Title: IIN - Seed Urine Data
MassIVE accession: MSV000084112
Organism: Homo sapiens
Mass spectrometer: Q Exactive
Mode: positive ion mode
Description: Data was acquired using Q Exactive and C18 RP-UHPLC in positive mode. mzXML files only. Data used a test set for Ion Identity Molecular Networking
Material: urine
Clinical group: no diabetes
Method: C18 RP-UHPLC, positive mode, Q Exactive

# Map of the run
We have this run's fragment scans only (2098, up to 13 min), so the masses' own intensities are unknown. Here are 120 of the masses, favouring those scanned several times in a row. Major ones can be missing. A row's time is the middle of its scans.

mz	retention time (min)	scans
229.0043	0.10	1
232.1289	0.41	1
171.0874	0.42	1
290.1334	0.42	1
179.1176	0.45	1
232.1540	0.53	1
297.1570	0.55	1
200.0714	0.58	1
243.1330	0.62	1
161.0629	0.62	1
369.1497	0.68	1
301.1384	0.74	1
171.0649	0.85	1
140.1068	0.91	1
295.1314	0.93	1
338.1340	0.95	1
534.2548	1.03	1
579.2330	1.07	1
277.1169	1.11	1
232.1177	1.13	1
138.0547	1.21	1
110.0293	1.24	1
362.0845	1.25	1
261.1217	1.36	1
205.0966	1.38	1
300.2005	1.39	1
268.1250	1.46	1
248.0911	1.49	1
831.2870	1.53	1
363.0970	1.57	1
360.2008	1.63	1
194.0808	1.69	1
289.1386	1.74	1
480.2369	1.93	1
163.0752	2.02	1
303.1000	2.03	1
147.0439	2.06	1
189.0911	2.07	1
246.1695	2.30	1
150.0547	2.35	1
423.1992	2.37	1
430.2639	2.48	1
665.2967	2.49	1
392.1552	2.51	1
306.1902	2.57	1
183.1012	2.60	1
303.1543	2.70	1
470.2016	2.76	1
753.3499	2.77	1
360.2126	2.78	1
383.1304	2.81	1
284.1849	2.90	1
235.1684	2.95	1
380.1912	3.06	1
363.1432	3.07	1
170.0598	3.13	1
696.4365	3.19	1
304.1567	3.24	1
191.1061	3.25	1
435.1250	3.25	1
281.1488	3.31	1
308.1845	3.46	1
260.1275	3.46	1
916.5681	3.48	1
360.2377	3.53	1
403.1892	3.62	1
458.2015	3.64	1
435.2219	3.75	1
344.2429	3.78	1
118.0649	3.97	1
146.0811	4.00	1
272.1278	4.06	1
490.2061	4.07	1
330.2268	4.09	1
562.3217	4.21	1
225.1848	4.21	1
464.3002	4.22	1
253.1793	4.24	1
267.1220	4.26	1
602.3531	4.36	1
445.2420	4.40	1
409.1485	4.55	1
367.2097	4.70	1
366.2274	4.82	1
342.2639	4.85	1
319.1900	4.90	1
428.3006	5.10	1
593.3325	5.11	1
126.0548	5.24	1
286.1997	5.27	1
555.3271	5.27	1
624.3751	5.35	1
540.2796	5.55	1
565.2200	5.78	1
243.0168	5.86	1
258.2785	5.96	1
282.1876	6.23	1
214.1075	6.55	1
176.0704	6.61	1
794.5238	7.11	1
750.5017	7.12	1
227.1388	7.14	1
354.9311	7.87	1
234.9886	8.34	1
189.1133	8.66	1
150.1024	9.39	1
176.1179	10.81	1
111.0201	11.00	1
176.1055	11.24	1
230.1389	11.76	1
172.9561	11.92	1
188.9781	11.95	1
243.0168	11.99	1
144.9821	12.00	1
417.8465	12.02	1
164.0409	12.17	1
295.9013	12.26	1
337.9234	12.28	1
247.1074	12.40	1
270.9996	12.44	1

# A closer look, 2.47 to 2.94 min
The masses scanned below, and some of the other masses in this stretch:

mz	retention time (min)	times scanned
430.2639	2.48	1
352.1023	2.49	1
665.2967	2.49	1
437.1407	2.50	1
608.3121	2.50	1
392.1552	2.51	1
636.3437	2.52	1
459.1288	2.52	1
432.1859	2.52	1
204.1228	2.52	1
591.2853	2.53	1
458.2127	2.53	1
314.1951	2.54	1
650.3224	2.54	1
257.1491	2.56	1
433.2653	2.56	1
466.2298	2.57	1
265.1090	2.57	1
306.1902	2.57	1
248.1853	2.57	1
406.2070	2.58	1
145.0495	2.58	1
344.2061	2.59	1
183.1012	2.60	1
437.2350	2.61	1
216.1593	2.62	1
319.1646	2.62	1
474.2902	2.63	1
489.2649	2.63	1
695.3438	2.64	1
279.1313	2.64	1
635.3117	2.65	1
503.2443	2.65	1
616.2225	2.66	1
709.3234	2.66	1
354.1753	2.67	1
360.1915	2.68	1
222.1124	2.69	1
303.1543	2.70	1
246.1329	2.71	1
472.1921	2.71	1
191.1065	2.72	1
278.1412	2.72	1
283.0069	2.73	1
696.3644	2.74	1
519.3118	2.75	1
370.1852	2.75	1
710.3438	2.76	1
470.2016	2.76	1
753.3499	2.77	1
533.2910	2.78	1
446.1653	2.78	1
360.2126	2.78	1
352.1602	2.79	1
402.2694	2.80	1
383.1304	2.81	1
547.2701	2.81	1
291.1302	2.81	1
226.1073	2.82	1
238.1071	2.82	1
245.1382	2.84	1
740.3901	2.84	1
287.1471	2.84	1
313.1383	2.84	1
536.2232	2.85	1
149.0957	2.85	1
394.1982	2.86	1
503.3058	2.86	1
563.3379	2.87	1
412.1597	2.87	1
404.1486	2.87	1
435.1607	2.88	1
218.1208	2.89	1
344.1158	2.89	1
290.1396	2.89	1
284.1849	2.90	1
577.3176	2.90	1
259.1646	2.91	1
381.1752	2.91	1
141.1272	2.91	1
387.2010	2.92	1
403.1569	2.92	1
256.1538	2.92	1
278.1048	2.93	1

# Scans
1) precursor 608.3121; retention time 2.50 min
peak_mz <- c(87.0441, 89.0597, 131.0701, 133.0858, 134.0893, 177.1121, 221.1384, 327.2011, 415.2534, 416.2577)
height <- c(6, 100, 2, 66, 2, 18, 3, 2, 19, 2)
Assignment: C24H50NO16+; most likely C24H46O16 as [M+NH4]+. No structure assigned. Likely class: Organooxygen compounds.
Ranked candidates for C24H46O16 [M+NH4]+: 12% O=C(O)C1OC(OCCOCCOCCOCCOCCOCCOCCOCCOCCO)C(O)C(O)C1O (in silico); 88% something else
Peak assignments: 87.0441 = C4H7O2+; 89.0597 = C4H9O2+; 133.0858 = C6H13O3+; 177.1121 = C8H17O4+; 415.2534 = C18H39O10+ loss of C6H11NO6

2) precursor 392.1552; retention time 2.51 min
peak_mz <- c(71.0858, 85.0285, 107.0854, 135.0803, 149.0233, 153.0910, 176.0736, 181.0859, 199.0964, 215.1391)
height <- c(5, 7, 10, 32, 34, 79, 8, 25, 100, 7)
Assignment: C16H26NO10+; most likely C16H22O10 as [M+NH4]+. No structure assigned.
Peak assignments: 71.0858 = C5H11+; 85.0285 = C4H5O2+; 107.0854 = C8H11+; 135.0803 = C9H11O+; 149.0233 = C8H5O3+; 153.0910 = C9H13O2+; 181.0859 = C10H13O3+; 199.0964 = C10H15O4+ loss of C6H11NO6

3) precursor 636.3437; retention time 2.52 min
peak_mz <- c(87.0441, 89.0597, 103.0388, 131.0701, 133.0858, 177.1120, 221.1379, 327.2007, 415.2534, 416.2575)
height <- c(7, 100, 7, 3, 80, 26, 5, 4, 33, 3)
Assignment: By mass alone: 133.0858 C6H13O3+, 103.0388 C4H7O3+, 89.0597 C4H9O2+, 87.0441 C4H7O2+. Commonly read as 133.0858 (polyethylene glycol unit), 89.0597 (polyethylene glycol unit), though other structures fit.

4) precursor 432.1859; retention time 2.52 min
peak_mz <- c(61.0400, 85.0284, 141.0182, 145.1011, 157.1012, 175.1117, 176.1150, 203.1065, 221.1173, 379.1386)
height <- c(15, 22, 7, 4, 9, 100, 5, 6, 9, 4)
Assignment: C19H30NO10+; most likely C19H26O10 as [M+NH4]+. No structure assigned.
Peak assignments: 85.0284 = C4H5O2+; 141.0182 = C6H5O4+; 145.1011 = C11H13+; 157.1012 = C12H13+; 175.1117 = C12H15O+; 203.1065 = C13H15O2+; 221.1173 = C13H17O3+; 379.1386 = C19H23O8+ loss of 2 H2O + NH3

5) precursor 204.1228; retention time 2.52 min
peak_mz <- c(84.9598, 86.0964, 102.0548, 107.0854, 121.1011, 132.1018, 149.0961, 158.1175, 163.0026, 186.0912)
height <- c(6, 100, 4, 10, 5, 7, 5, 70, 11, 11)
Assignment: Composition C9H18NO4+; not identified further.
Peak assignments: 86.0964 = C5H12N+ loss of C4H6O4; 102.0548 = C4H8NO2+ loss of C5H10O2; 107.0854 = C8H11+; 132.1018 = C6H14NO2+ loss of C3H4O2; 158.1175 = C8H16NO2+ loss of CH2O2

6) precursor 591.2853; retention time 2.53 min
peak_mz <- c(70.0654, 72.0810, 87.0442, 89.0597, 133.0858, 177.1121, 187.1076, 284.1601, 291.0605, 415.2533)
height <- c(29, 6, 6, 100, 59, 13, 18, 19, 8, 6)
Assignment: By mass alone: 133.0858 C6H13O3+, 89.0597 C4H9O2+, 87.0442 C4H7O2+, 72.0810 C4H10N+, 70.0654 C4H8N+. Commonly read as 133.0858 (polyethylene glycol unit), 89.0597 (polyethylene glycol unit), 70.0654 (proline immonium), though other structures fit.

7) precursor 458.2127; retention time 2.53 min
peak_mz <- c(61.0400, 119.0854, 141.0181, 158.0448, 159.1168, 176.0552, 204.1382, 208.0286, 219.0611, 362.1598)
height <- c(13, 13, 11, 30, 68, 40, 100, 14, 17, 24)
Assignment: Ranked ion formulas (unconfirmed): C20H32N3O9+, score 0.25. By mass alone: 159.1168 C12H15+, 119.0854 C9H11+.

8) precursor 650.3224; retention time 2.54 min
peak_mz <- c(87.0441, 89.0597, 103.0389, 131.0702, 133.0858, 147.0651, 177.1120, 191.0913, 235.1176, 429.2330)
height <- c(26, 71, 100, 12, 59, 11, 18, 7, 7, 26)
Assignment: Best ion formula, uncertain: C26H52NO17+.
Peak assignments: 87.0441 = C4H7O2+; 89.0597 = C4H9O2+; 103.0389 = C4H7O3+; 131.0702 = C6H11O3+; 133.0858 = C6H13O3+; 147.0651 = C6H11O4+; 177.1120 = C8H17O4+; 191.0913 = C8H15O5+; 235.1176 = C10H19O6+; 429.2330 = C18H37O11+

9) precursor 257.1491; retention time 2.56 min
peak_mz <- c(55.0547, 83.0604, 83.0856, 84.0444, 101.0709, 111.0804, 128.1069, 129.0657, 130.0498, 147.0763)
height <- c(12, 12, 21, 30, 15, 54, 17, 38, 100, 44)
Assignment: C12H21N2O4+; most likely C12H20N2O4 as [M+H]+. No structure assigned.
Ranked candidates for C12H20N2O4 [M+H]+: 17% N(2)-[(2E)-3-methylhex-2-enoyl]-glutamine, CCCC(C)=CC(=O)NC(CCC(N)=O)C(=O)O; 6% 5-amino-2-(hept-2-enoylamino)-5-oxopentanoic acid, CCCCC=CC(=O)NC(CCC(N)=O)C(=O)O (in silico); 77% something else
Peak assignments: 55.0547 = C4H7+; 83.0604 = C4H7N2+ loss of C8H14O4; 83.0856 = C6H11+ loss of C6H10N2O4; 84.0444 = C4H6NO+ loss of C8H15NO3; 101.0709 = C4H9N2O+ loss of C8H12O3; 111.0804 = C7H11O+ loss of C5H10N2O3; 128.1069 = C7H14NO+ loss of C5H7NO3; 129.0657 = C5H9N2O2+ loss of C7H12O2; 130.0498 = C5H8NO3+ loss of C7H13NO; 147.0763 = C5H11N2O3+ loss of C7H10O

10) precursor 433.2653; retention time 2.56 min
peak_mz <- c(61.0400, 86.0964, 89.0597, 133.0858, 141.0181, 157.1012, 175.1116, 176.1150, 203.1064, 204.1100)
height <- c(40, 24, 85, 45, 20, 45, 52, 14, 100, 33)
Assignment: Best ion formula, uncertain: C19H37N4O7+.
Peak assignments: 86.0964 = C5H12N+; 89.0597 = C4H9O2+; 133.0858 = C6H13O3+; 141.0181 = C6H5O4+; 157.1012 = C12H13+; 175.1116 = C12H15O+; 203.1064 = C13H15O2+

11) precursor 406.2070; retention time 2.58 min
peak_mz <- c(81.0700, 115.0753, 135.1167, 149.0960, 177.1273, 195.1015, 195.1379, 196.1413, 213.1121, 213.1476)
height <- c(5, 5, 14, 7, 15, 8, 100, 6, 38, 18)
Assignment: Ranked ion formulas (unconfirmed): C18H32NO9+, score 0.78. If right, neutral C18H28O9, [M+NH4]+. Assuming C18H32NO9+: peaks explained: 213.1476 C12H21O3+, 213.1121 C11H17O4+, 195.1379 C12H19O2+, 195.1015 C11H15O3+, 177.1273 C12H17O+, 149.0960 C10H13O+, 135.1167 C10H15+, 115.0753 C6H11O2+, 81.0700 C6H9+.

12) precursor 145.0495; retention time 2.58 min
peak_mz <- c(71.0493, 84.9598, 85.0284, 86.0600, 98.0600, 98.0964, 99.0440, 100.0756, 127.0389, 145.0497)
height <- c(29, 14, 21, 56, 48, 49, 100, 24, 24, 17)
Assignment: Composition C6H9O4+; not identified further.

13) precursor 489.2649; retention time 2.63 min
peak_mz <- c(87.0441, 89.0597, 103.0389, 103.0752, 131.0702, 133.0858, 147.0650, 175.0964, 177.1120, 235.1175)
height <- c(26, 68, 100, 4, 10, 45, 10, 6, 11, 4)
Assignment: By mass alone: 133.0858 C6H13O3+, 131.0702 C6H11O3+, 103.0389 C4H7O3+, 89.0597 C4H9O2+, 87.0441 C4H7O2+. Commonly read as 133.0858 (polyethylene glycol unit), 89.0597 (polyethylene glycol unit), though other structures fit.

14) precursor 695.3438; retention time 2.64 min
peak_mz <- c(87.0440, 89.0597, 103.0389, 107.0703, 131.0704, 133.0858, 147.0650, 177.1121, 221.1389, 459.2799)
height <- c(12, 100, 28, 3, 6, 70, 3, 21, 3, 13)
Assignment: Ranked ion formulas (unconfirmed): C36H55O11S+, score 0.13. By mass alone: 133.0858 C6H13O3+, 131.0704 C6H11O3+, 103.0389 C4H7O3+, 89.0597 C4H9O2+, 87.0440 C4H7O2+. Commonly read as 133.0858 (polyethylene glycol unit), 89.0597 (polyethylene glycol unit), though other structures fit.

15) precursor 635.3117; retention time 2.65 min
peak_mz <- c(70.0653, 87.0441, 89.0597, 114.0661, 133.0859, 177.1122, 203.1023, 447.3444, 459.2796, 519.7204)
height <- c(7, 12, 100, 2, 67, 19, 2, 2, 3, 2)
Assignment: Best ion formula, uncertain: C26H51O17+. Likely class: Organooxygen compounds.
Peak assignments: 87.0441 = C4H7O2+; 89.0597 = C4H9O2+; 133.0859 = C6H13O3+; 177.1122 = C8H17O4+

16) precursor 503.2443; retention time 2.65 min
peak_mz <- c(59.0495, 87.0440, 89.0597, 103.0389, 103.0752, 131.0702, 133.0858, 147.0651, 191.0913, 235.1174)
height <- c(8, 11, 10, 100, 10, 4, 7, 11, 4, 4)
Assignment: Ranked ion formulas (unconfirmed): C19H39N2O13+, score 0.26. By mass alone: 133.0858 C6H13O3+, 103.0752 C5H11O2+, 103.0389 C4H7O3+, 89.0597 C4H9O2+, 87.0440 C4H7O2+, 59.0495 C3H7O+.

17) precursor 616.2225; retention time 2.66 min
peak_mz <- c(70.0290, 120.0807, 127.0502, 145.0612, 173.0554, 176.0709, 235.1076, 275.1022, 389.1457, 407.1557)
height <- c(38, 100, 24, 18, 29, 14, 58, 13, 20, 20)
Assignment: C28H34N5O11+; most likely C28H33N5O11 as [M+H]+. No structure assigned. A better scan would help confirm this.
Ranked candidates for C28H33N5O11 [M+H]+: 13% NC(CC(=O)O)C(=O)NCC(=O)NC(CC(=O)O)C(=O)NC(Cc1ccccc1)C(=O)NC(Cc1ccc(O)cc1)C(=O)O (in silico); 87% something else
Peak assignments: 70.0290 = C3H4NO+; 120.0807 = C8H10N+; 127.0502 = C5H7N2O2+; 145.0612 = C5H9N2O3+; 173.0554 = C6H9N2O4+; 176.0709 = C10H10NO2+; 235.1076 = C12H15N2O3+; 275.1022 = C14H15N2O4+

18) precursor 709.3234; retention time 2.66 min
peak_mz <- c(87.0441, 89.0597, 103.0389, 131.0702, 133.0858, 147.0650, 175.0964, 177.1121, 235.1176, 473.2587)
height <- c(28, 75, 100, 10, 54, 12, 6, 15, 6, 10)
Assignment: Ranked ion formulas (unconfirmed): C32H53O17+, score 0.15; C39H49O12+, score 0.08. By mass alone: 133.0858 C6H13O3+, 131.0702 C6H11O3+, 103.0389 C4H7O3+, 89.0597 C4H9O2+, 87.0441 C4H7O2+. Commonly read as 133.0858 (polyethylene glycol unit), 89.0597 (polyethylene glycol unit), though other structures fit.

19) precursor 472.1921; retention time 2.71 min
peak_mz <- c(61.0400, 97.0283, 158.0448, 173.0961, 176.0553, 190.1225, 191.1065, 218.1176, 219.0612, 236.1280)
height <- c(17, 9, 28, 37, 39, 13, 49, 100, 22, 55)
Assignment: Ranked ion formulas (unconfirmed): C20H30N3O10+, score 0.43. By mass alone: 97.0283 C5H5O2+.

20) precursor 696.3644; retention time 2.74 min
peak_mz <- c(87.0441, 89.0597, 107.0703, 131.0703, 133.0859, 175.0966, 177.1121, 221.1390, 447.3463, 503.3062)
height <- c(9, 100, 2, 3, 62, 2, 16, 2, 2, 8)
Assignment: Ranked ion formulas (unconfirmed): C28H58NO18+, score 0.46. By mass alone: 133.0859 C6H13O3+, 89.0597 C4H9O2+, 87.0441 C4H7O2+. Commonly read as 133.0859 (polyethylene glycol unit), 89.0597 (polyethylene glycol unit), though other structures fit.

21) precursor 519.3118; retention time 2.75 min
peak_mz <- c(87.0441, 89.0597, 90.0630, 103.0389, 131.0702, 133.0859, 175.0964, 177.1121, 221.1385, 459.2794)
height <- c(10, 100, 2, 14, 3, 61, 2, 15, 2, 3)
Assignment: C21H47N2O12+; most likely C21H43NO12 as [M+NH4]+. No structure assigned.
Ranked candidates for C21H43NO12 [M+NH4]+: 22% NC(=O)OCCOCCOCCOCCOCCOCCOCCOCCOCCOCCO (in silico); 78% something else
Peak assignments: 87.0441 = C4H7O2+; 89.0597 = C4H9O2+; 103.0389 = C4H7O3+; 133.0859 = C6H13O3+; 177.1121 = C8H17O4+

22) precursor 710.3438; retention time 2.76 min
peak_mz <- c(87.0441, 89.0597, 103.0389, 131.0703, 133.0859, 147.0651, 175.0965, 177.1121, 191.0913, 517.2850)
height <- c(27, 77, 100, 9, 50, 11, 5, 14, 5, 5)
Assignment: Ranked ion formulas (unconfirmed): C28H56NO19+, score 0.59. Assuming C28H56NO19+: peaks explained: 517.2850 C22H45O13+, 191.0913 C8H15O5+, 177.1121 C8H17O4+, 175.0965 C8H15O4+, 147.0651 C6H11O4+, 133.0859 C6H13O3+, 131.0703 C6H11O3+, 103.0389 C4H7O3+, 89.0597 C4H9O2+, 87.0441 C4H7O2+.

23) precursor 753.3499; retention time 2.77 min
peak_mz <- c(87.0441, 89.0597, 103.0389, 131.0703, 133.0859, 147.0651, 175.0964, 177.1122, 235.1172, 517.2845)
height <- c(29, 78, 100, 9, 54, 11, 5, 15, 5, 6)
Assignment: Ranked ion formulas (unconfirmed): C34H57O18+, score 0.28; C41H53O13+, score 0.11. By mass alone: 133.0859 C6H13O3+, 131.0703 C6H11O3+, 103.0389 C4H7O3+, 89.0597 C4H9O2+, 87.0441 C4H7O2+. Commonly read as 133.0859 (polyethylene glycol unit), 89.0597 (polyethylene glycol unit), though other structures fit.

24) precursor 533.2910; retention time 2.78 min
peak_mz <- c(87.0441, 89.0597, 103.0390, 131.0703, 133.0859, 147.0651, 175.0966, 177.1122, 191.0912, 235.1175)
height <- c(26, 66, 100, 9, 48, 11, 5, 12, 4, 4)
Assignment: Best ion formula, uncertain: C24H46NaO11+. The call may need more than this one scan.
Ranked candidates for C24H46O11 [M+Na]+: 12% CCCCCCCC(=O)OCCOCCOCCOCCOCCOCCOCCOCC(=O)O; 6% CCCCC(CC)C(=O)OCCOCCOCCOCCOCCOCCOCCOCC(=O)O; 82% something else
Peak assignments: 87.0441 = C4H7O2+; 89.0597 = C4H9O2+; 103.0390 = C4H7O3+; 131.0703 = C6H11O3+; 133.0859 = C6H13O3+; 147.0651 = C6H11O4+; 175.0966 = C8H15O4+; 177.1122 = C8H17O4+; 191.0912 = C8H15O5+; 235.1175 = C10H19O6+

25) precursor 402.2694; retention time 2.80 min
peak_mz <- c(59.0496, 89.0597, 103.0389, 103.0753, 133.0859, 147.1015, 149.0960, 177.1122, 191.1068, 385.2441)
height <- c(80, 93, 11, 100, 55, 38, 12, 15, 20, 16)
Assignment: [M+NH4]+ of C17H36O9; best candidate, uncertain: COCCOCCOCCOCCOCCOCCOCCOCCO. Likely class: Organooxygen compounds.
Ranked candidates for C17H36O9 [M+NH4]+: 67% COCCOCCOCCOCCOCCOCCOCCOCCO; 33% something else
Peak assignments: 59.0496 = C3H7O+; 89.0597 = C4H9O2+; 103.0389 = C4H7O3+; 103.0753 = C5H11O2+; 133.0859 = C6H13O3+; 147.1015 = C7H15O3+; 149.0960 = C10H13O+; 177.1122 = C8H17O4+; 191.1068 = C12H15O2+; 385.2441 = C17H37O9+ loss of NH3

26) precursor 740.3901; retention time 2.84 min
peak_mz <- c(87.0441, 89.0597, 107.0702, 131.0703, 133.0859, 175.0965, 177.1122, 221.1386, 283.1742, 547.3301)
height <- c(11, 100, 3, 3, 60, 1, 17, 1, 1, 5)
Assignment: Ranked ion formulas (unconfirmed): C30H62NO19+, score 0.47. By mass alone: 133.0859 C6H13O3+, 89.0597 C4H9O2+, 87.0441 C4H7O2+. Commonly read as 133.0859 (polyethylene glycol unit), 89.0597 (polyethylene glycol unit), though other structures fit.

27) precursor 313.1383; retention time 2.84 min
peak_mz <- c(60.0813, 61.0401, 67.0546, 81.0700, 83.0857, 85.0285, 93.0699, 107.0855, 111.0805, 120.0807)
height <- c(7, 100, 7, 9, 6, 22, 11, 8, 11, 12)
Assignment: Ranked ion formulas (unconfirmed): C14H21N2O6+, score 0.32. By mass alone: 120.0807 C8H10N+, 111.0805 C7H11O+, 107.0855 C8H11+, 93.0699 C7H9+, 85.0285 C4H5O2+, 83.0857 C6H11+, 81.0700 C6H9+, 67.0546 C5H7+, 60.0813 C3H10N+. Commonly read as 85.0285 (the acylcarnitine marker), though other structures fit.

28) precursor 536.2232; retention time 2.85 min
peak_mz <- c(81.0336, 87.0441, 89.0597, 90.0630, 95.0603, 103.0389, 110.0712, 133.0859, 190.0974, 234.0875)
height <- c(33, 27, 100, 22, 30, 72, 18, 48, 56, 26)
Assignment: Best ion formula, uncertain: C25H34N3O10+. A better scan would help confirm this.
Peak assignments: 81.0336 = C5H5O+; 87.0441 = C4H7O2+; 89.0597 = C4H9O2+; 95.0603 = C5H7N2+; 103.0389 = C4H7O3+; 110.0712 = C5H8N3+; 133.0859 = C6H13O3+; 190.0974 = C10H12N3O+; 234.0875 = C11H12N3O3+

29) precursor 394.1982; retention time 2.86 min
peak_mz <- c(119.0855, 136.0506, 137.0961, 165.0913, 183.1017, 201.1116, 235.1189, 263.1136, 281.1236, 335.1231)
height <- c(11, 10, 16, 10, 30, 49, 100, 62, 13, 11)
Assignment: By mass alone: 137.0961 C9H13O+, 119.0855 C9H11+.

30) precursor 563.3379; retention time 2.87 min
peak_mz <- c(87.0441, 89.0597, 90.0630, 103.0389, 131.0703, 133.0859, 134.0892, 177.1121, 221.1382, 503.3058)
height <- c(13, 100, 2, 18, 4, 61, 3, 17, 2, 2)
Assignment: C23H51N2O13+; most likely C23H47NO13 as [M+NH4]+. No structure assigned.
Ranked candidates for C23H47NO13 [M+NH4]+: 21% NC(=O)OCCOCCOCCOCCOCCOCCOCCOCCOCCOCCOCCO (in silico); 79% something else
Peak assignments: 87.0441 = C4H7O2+; 89.0597 = C4H9O2+; 103.0389 = C4H7O3+; 133.0859 = C6H13O3+; 177.1121 = C8H17O4+

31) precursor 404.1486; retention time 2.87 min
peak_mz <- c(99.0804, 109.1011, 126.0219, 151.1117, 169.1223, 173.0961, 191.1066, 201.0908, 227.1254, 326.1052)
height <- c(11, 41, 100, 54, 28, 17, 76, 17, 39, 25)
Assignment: Ranked ion formulas (unconfirmed): C16H26N3O7S+, score 0.35. By mass alone: 169.1223 C10H17O2+, 151.1117 C10H15O+, 109.1011 C8H13+, 99.0804 C6H11O+.

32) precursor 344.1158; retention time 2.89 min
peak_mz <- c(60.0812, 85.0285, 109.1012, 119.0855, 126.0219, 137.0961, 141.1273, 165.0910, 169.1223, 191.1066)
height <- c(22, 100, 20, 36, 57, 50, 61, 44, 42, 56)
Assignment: Best ion formula, uncertain: C15H22NO6S+.
Ranked candidates for C15H21NO6S [M+H]+: 9% Niazinin A, COC(=S)NCc1ccc(OC2OC(C)C(O)C(O)C2O)cc1; 5% CC(Cc1ccc(C(C)C(=O)NCCS(=O)(=O)O)cc1)C(=O)O (in silico); 86% something else
Peak assignments: 60.0812 = C3H10N+; 85.0285 = C4H5O2+; 109.1012 = C8H13+; 119.0855 = C9H11+; 126.0219 = C2H8NO3S+; 137.0961 = C9H13O+; 141.1273 = C9H17O+; 165.0910 = C10H13O2+ loss of C5H9NO4S; 169.1223 = C10H17O2+ loss of C5H5NO4S; 191.1066 = C12H15O2+ loss of C3H7NO4S

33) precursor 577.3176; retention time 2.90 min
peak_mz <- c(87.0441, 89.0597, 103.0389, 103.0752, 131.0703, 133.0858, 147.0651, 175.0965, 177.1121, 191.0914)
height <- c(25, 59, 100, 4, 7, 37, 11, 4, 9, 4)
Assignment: Ranked ion formulas (unconfirmed): C35H45O7+, score 0.10. By mass alone: 133.0858 C6H13O3+, 131.0703 C6H11O3+, 103.0389 C4H7O3+, 89.0597 C4H9O2+, 87.0441 C4H7O2+. Commonly read as 133.0858 (polyethylene glycol unit), 89.0597 (polyethylene glycol unit), though other structures fit.

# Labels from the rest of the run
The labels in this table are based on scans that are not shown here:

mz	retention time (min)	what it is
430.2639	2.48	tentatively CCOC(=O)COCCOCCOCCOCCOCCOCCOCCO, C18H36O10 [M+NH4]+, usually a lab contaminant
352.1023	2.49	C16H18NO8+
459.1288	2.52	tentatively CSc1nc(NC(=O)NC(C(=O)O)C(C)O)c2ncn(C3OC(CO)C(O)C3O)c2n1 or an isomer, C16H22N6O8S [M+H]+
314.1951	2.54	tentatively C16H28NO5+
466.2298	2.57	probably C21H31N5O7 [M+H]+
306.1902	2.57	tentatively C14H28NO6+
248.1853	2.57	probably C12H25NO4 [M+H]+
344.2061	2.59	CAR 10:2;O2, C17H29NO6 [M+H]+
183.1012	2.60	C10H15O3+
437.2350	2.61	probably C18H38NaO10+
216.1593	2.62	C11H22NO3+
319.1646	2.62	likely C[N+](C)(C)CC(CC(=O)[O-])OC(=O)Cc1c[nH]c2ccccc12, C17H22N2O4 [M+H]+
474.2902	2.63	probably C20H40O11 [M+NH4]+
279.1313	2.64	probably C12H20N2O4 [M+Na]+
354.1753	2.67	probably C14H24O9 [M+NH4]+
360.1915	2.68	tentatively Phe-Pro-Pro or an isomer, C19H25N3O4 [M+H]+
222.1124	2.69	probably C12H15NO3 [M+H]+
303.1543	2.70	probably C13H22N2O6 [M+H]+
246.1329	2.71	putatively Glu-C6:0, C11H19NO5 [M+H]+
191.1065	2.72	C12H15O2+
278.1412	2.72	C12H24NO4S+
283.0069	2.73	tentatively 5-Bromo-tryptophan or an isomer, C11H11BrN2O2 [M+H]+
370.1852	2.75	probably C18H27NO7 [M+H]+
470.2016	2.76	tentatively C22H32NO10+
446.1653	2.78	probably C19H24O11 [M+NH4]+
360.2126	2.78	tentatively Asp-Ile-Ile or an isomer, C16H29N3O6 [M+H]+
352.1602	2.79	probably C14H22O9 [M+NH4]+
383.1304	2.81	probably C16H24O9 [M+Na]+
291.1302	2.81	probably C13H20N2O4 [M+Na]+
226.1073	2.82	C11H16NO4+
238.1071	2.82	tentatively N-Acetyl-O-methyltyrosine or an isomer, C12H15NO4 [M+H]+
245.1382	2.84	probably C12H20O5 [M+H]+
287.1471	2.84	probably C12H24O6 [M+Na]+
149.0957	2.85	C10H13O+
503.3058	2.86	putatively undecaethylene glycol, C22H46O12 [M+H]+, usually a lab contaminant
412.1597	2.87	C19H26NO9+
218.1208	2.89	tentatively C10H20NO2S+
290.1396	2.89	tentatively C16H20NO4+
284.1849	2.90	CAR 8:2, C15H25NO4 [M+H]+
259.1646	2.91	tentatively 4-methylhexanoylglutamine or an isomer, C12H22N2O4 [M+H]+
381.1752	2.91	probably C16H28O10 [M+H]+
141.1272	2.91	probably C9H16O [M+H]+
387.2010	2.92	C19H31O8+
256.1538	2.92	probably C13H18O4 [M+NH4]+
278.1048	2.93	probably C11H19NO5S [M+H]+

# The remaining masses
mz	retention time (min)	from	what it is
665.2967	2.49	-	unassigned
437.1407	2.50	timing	probably [M+Na]+ of the molecule that gives 432.1859 (C19H26O10)
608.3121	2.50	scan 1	probably C24H46O16 [M+NH4]+
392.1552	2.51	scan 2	probably C16H22O10 [M+NH4]+
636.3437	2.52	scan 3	unassigned
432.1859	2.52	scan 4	probably C19H26O10 [M+NH4]+
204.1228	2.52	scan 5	C9H18NO4+
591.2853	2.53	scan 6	unassigned
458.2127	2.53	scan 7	unassigned
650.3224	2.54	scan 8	tentatively C26H52NO17+
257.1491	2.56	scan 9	probably C12H20N2O4 [M+H]+
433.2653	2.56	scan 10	tentatively C19H37N4O7+
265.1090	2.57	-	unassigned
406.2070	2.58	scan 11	unassigned
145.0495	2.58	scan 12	probably C6H9O4+
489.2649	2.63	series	likely a PEG-type polymer or detergent, in a series 44.026 Da apart in neutral mass
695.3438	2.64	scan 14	unassigned
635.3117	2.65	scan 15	tentatively C26H51O17+
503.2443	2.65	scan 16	unassigned
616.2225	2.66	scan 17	probably C28H33N5O11 [M+H]+
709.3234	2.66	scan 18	unassigned
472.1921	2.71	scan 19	unassigned
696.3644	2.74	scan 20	unassigned
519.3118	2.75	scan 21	probably C21H43NO12 [M+NH4]+
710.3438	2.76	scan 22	unassigned
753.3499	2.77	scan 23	unassigned
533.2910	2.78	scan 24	tentatively C24H46NaO11+, in a PEG-type series, so probably a contaminant
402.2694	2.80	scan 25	tentatively COCCOCCOCCOCCOCCOCCOCCOCCO, C17H36O9 [M+NH4]+, usually a lab contaminant
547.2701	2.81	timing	probably [M+2Na-H]+ of the molecule that gives 503.3058 (putatively undecaethylene glycol), usually a lab contaminant
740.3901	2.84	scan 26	unassigned
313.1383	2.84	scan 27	unassigned
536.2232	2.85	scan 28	tentatively C25H34N3O10+
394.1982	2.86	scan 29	unassigned
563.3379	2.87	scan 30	probably C23H47NO13 [M+NH4]+
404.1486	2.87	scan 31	unassigned
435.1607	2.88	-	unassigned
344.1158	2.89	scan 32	tentatively C15H22NO6S+
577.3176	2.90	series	likely a PEG-type polymer or detergent, in a series 44.026 Da apart in neutral mass
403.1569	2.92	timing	probably [M+Na]+ of the molecule that gives 381.1752 (C16H28O10)

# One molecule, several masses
- At 2.52 min, 2 masses probably come from one molecule, C19H26O10: 432.1859 [M+NH4]+ and 437.1407 [M+Na]+.
- At 2.86 min, 2 masses probably come from one molecule, putatively undecaethylene glycol (C22H46O12), usually a lab contaminant: 503.3058 [M+H]+ and 547.2701 [M+2Na-H]+.
- At 2.91 min, 2 masses probably come from one molecule, C16H28O10: 381.1752 [M+H]+ and 403.1569 [M+Na]+.